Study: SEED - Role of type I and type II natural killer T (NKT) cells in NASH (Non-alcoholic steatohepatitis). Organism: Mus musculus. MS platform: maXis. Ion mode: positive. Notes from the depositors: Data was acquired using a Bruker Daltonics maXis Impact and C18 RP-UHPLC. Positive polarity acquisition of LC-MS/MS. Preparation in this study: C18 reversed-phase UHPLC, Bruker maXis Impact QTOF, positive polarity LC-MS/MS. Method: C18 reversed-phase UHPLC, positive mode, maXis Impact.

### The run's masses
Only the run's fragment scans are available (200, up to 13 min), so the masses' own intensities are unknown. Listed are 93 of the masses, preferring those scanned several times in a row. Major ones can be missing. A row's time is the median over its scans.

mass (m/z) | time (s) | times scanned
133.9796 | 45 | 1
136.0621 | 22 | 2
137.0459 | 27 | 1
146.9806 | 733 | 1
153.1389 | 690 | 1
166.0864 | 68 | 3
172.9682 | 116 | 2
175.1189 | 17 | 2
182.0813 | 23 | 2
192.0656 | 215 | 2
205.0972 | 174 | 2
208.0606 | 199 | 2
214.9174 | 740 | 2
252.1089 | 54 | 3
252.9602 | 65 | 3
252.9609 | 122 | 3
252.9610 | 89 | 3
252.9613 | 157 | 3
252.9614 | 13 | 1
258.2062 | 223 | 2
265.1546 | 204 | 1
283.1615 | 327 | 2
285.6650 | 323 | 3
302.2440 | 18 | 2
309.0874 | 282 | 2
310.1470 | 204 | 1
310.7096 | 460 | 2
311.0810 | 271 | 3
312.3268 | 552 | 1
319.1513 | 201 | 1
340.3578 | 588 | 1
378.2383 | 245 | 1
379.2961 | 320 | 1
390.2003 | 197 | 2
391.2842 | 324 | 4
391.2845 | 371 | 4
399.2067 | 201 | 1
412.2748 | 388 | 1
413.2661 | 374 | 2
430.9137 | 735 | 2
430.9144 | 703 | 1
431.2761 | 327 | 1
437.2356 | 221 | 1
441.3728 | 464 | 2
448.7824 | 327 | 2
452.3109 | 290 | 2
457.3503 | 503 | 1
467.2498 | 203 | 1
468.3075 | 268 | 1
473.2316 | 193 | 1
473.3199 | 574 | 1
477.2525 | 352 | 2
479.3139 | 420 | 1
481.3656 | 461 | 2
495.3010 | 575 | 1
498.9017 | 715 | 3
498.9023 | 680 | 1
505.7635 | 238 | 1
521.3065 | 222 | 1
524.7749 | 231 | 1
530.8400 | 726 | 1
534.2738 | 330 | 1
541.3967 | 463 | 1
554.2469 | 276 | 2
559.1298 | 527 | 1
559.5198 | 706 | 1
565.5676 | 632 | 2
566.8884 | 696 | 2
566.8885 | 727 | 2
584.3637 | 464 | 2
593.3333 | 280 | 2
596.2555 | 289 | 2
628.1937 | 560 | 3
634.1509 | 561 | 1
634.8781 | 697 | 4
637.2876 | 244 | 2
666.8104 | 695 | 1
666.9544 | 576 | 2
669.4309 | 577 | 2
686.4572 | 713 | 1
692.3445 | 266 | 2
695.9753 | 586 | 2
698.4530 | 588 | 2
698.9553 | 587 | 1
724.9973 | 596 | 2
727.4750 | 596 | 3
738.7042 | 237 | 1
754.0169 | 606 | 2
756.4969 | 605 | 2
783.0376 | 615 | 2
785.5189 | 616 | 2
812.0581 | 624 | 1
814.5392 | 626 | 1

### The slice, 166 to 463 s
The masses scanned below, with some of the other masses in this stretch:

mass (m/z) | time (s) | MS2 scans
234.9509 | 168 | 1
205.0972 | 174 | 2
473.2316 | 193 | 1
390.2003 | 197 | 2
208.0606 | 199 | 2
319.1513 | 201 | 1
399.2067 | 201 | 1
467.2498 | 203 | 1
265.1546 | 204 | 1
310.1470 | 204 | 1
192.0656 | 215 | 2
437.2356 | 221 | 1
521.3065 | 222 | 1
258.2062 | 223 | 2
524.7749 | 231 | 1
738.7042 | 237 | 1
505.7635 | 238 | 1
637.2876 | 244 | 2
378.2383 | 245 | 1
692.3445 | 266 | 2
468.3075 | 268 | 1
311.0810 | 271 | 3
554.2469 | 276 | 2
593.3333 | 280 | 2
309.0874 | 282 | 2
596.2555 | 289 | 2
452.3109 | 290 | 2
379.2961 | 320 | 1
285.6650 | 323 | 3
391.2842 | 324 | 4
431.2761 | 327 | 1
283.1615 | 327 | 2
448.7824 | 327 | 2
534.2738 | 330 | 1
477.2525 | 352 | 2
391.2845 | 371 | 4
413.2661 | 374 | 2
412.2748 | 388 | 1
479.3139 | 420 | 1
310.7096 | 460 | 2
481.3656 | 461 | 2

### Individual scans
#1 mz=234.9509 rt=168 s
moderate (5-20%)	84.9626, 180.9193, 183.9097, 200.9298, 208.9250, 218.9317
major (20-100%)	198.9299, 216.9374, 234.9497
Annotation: Likely inorganic or metal-containing ion. (p = 0.80)

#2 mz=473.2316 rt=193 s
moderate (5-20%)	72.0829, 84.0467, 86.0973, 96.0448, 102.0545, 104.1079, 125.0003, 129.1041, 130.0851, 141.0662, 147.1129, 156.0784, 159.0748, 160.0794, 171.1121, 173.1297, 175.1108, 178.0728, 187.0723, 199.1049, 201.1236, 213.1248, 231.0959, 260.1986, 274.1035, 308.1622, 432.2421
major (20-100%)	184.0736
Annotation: By mass alone: 147.1129 C6H15N2O2+, 141.0662 C6H9N2O2+, 96.0448 C5H6NO+. Formula: undetermined. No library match.

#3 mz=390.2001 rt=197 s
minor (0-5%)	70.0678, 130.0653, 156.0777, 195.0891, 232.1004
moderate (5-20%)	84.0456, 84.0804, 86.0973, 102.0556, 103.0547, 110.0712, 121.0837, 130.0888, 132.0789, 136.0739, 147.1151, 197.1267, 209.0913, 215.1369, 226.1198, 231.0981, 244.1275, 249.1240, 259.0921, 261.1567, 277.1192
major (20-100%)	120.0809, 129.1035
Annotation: Precursor loses C5H7NO3 to 261.1567. By mass alone: 120.0809 C8H10N+, 110.0712 C5H8N3+, 103.0547 C8H7+, 84.0804 C5H10N+. Formula: undetermined. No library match.

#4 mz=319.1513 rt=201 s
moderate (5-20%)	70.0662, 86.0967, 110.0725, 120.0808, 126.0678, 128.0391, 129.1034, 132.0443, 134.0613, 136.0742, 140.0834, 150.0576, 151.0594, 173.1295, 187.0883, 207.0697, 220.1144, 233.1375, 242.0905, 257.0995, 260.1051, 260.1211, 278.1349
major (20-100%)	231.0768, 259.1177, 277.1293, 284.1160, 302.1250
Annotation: Precursor loses NH3 to 302.1250. Ion formula probably C14H19N6O3+. A better scan would help confirm this. (p = 0.75)

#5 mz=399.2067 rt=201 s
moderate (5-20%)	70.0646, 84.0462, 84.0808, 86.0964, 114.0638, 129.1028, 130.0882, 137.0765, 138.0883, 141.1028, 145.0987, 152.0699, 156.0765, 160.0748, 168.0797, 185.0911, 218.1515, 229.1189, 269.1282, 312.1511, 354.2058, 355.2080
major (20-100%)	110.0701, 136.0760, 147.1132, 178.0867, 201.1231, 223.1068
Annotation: By mass alone: 147.1132 C6H15N2O2+, 136.0760 C8H10NO+, 129.1028 C6H13N2O+, 86.0964 C5H12N+, 84.0808 C5H10N+. Formula: undetermined. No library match.

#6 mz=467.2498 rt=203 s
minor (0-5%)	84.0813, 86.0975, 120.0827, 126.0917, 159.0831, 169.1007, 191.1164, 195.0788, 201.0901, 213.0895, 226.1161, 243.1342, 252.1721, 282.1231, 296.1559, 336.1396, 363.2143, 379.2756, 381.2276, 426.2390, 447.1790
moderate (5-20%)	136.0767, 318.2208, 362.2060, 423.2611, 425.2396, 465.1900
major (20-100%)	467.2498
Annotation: Precursor loses C2H2O to 425.2396, CO2 to 423.2611. Ion formula probably C22H35N4O7+. The call may need more than this one scan.

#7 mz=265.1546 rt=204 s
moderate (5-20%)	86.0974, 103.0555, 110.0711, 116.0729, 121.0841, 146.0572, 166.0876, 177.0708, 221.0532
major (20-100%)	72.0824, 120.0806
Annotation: Ion C14H21N2O3+, likely [M+H]+ of C14H20N2O3; structure open. A better scan would help confirm this. (p = 0.81).
Possible structures for C14H20N2O3 [M+H]+ (probability): Phenylalanylvaline, CC(C)C(NC(=O)C(N)Cc1ccccc1)C(=O)O (11%); other (89%)

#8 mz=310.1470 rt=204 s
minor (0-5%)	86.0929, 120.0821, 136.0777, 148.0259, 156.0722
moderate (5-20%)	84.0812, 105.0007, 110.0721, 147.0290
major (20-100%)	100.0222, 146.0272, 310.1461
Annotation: By mass alone: 84.0812 C5H10N+. Candidate ion formulas, none certain: C16H24NO3S+ 0.35. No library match.

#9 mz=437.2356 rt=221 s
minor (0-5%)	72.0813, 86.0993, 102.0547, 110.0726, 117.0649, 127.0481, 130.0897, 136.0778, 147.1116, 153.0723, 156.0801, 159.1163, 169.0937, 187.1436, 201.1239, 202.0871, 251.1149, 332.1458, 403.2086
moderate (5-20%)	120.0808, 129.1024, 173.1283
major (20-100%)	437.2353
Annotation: By mass alone: 173.1283 C8H17N2O2+, 129.1024 C6H13N2O+, 120.0808 C8H10N+, 102.0547 C4H8NO2+, 72.0813 C4H10N+. Formula: undetermined. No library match.

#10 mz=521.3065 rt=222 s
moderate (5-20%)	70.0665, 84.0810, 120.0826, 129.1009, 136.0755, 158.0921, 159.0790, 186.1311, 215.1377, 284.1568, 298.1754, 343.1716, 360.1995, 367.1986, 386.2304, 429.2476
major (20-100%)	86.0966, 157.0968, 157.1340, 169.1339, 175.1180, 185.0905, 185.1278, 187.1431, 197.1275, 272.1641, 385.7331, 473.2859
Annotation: By mass alone: 169.1339 C9H17N2O+, 158.0921 C6H12N3O2+, 157.1340 C8H17N2O+, 157.0968 C7H13N2O2+, 86.0966 C5H12N+. Formula: undetermined. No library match.

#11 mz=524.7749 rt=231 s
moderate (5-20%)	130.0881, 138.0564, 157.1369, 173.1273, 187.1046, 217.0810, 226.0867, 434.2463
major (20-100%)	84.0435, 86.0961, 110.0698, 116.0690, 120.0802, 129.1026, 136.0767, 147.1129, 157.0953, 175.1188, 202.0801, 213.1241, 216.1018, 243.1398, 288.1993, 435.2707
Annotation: By mass alone: 147.1129 C6H15N2O2+, 129.1026 C6H13N2O+, 86.0961 C5H12N+. Formula: undetermined. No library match.

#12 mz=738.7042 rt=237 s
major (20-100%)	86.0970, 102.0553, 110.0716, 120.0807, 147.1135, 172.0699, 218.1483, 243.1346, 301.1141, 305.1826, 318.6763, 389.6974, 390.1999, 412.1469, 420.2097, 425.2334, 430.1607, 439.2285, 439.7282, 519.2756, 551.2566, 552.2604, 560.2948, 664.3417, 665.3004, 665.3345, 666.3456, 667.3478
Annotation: By mass alone: 120.0807 C8H10N+, 110.0716 C5H8N3+, 102.0553 C4H8NO2+. Formula: undetermined. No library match.

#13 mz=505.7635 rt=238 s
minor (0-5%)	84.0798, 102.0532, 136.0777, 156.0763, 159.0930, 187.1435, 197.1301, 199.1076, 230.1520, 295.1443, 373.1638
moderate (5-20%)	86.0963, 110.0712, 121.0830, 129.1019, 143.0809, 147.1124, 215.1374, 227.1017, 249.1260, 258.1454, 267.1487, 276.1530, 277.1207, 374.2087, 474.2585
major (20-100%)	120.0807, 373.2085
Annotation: By mass alone: 129.1019 C6H13N2O+, 120.0807 C8H10N+, 110.0712 C5H8N3+, 86.0963 C5H12N+. Formula: undetermined. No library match.

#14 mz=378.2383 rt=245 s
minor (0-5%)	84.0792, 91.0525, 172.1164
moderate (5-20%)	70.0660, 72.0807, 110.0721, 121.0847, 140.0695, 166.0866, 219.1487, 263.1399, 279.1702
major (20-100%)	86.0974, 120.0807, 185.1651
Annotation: Peaks explained: 185.1651 C10H21N2O+, 120.0807 C8H10N+, 86.0974 C5H12N+. Ion C20H32N3O4+, likely [M+H]+ of C20H31N3O4; structure open. (p = 0.96). Class: Polypeptides.
Possible structures for C20H31N3O4 [M+H]+ (probability): Val-Leu-Phe, CC(C)CC(NC(=O)C(N)C(C)C)C(=O)NC(Cc1ccccc1)C(=O)O (19%); Val-Ile-Phe, CCC(C)C(NC(=O)C(N)C(C)C)C(=O)NC(Cc1ccccc1)C(=O)O (8%); other (73%)

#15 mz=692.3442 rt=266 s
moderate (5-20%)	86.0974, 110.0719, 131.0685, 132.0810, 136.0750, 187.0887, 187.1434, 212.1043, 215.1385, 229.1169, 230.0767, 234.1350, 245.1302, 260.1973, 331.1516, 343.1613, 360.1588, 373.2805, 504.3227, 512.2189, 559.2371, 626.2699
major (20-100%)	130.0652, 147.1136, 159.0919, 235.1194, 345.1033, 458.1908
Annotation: By mass alone: 159.0919 C10H11N2+, 132.0810 C9H10N+, 130.0652 C9H8N+. Formula: undetermined. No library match.

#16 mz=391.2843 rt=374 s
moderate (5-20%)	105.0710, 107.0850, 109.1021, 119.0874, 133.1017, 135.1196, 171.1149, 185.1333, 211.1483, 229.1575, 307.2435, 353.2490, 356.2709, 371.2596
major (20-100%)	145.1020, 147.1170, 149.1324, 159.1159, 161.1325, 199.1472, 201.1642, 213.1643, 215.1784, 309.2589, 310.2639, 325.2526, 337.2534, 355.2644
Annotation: Precursor loses 2 H2O to 355.2644, 3 H2O to 337.2534. Fragment formulas: 147.1170 C11H15+, 145.1020 C11H13+. Tentatively 12-Ketolithocholic acid, CC(CCC(=O)O)C1CCC2C3CCC4CC(O)CCC4(C)C3CC(=O)C12C (C24H38O4, [M+H]+). (p = 0.55). Class: Steroids and steroid derivatives.
Possible structures for C24H38O4 [M+H]+ (probability): 12-Ketolithocholic acid, CC(CCC(=O)O)C1CCC2C3CCC4CC(O)CCC4(C)C3CC(=O)C12C (55%); CC(CC(O)C(=O)O)C1CCC2C3CCC4CCCCC4(C)C3CC(=O)C12C (5%); 7beta-Hydroxy-12-oxo-5beta-cholan-24-oic Acid, CC(CCC(=O)O)C1CCC2C3C(O)CC4CCCCC4(C)C3CC(=O)C12C (4%); other (36%)

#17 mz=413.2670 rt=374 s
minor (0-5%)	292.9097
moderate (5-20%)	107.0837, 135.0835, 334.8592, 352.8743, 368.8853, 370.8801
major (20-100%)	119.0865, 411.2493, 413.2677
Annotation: Appears at about the same time as scan 16, and the two masses fit one molecule, C24H38O4, as [M+H]+ there and [M+Na]+ here. So this ion is probably C24H38NaO4+.

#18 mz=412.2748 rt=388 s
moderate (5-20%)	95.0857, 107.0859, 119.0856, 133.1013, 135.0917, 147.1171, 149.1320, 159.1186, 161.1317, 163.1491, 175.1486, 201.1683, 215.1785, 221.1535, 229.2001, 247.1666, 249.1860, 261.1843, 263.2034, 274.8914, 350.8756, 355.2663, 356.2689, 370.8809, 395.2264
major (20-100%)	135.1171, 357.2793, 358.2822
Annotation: By mass alone: 147.1171 C11H15+, 135.1171 C10H15+, 133.1013 C10H13+, 119.0856 C9H11+, 95.0857 C7H11+. Formula: undetermined. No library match.

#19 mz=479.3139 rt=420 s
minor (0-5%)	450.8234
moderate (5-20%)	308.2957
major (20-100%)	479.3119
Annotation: Ion formula C29H44NaO4+; adduct and structure open. This ion alone may not settle the call.

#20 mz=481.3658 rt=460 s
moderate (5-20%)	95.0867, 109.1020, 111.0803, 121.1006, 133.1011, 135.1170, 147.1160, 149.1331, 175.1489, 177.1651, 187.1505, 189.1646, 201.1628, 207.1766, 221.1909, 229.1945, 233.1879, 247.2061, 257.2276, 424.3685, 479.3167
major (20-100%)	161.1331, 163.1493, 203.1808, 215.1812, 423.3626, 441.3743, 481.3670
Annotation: Assigned ions: 441.3743 C30H49O2+, 423.3626 C30H47O+, 189.1646 C14H21+, 161.1331 C12H17+, 149.1331 C11H17+, 135.1170 C10H15+. Ion C30H50NaO3+, likely [M+Na]+ of C30H50O3; structure open. (p = 0.86)

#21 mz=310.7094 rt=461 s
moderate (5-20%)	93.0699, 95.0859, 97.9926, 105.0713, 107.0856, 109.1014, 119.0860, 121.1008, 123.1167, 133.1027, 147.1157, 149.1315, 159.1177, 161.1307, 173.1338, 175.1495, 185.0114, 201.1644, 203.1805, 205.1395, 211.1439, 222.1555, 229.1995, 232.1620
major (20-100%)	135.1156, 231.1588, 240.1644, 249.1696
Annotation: By mass alone: 109.1014 C8H13+, 107.0856 C8H11+, 95.0859 C7H11+, 93.0699 C7H9+. Formula: undetermined. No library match.

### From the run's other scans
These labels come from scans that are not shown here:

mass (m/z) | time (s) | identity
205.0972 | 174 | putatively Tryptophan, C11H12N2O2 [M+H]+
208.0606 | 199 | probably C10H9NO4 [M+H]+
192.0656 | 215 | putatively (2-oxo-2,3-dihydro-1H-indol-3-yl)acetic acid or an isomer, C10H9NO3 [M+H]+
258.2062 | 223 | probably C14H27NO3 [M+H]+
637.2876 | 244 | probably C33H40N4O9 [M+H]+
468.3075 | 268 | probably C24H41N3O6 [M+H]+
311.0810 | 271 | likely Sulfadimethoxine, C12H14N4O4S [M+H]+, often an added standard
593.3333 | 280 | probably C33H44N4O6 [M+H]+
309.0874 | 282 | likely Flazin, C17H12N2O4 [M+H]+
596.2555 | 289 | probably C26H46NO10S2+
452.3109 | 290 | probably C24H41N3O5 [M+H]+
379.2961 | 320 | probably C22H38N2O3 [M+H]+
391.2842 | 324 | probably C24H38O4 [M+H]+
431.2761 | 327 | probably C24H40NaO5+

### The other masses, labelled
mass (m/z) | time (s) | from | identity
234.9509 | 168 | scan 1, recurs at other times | probably an inorganic or metal-containing ion (perhaps background, or a peak's tail)
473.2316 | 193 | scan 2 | unassigned
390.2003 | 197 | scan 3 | unassigned
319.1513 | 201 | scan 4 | tentatively C14H19N6O3+
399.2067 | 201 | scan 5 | unassigned
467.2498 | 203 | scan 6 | tentatively C22H35N4O7+
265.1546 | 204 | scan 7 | probably C14H20N2O3 [M+H]+
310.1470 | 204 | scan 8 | unassigned
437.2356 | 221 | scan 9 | unassigned
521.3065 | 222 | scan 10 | unassigned
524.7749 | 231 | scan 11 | unassigned
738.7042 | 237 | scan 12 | unassigned
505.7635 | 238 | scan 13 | unassigned
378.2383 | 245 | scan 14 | probably C20H31N3O4 [M+H]+
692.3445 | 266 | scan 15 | unassigned
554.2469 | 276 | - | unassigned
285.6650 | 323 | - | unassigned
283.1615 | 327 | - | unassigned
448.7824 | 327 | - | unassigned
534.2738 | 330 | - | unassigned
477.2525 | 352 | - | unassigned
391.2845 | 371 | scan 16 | tentatively 12-Ketolithocholic acid, C24H38O4 [M+H]+
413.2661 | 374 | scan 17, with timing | probably [M+Na]+ of the molecule that gives 391.2845 (tentatively 12-Ketolithocholic acid)
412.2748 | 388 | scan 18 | unassigned
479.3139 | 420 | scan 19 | probably C29H44NaO4+
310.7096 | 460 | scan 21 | unassigned
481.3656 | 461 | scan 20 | probably C30H50O3 [M+Na]+

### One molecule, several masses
- At 371 s, 2 masses probably come from one molecule, tentatively 12-Ketolithocholic acid (C24H38O4): 391.2845 [M+H]+ and 413.2661 [M+Na]+.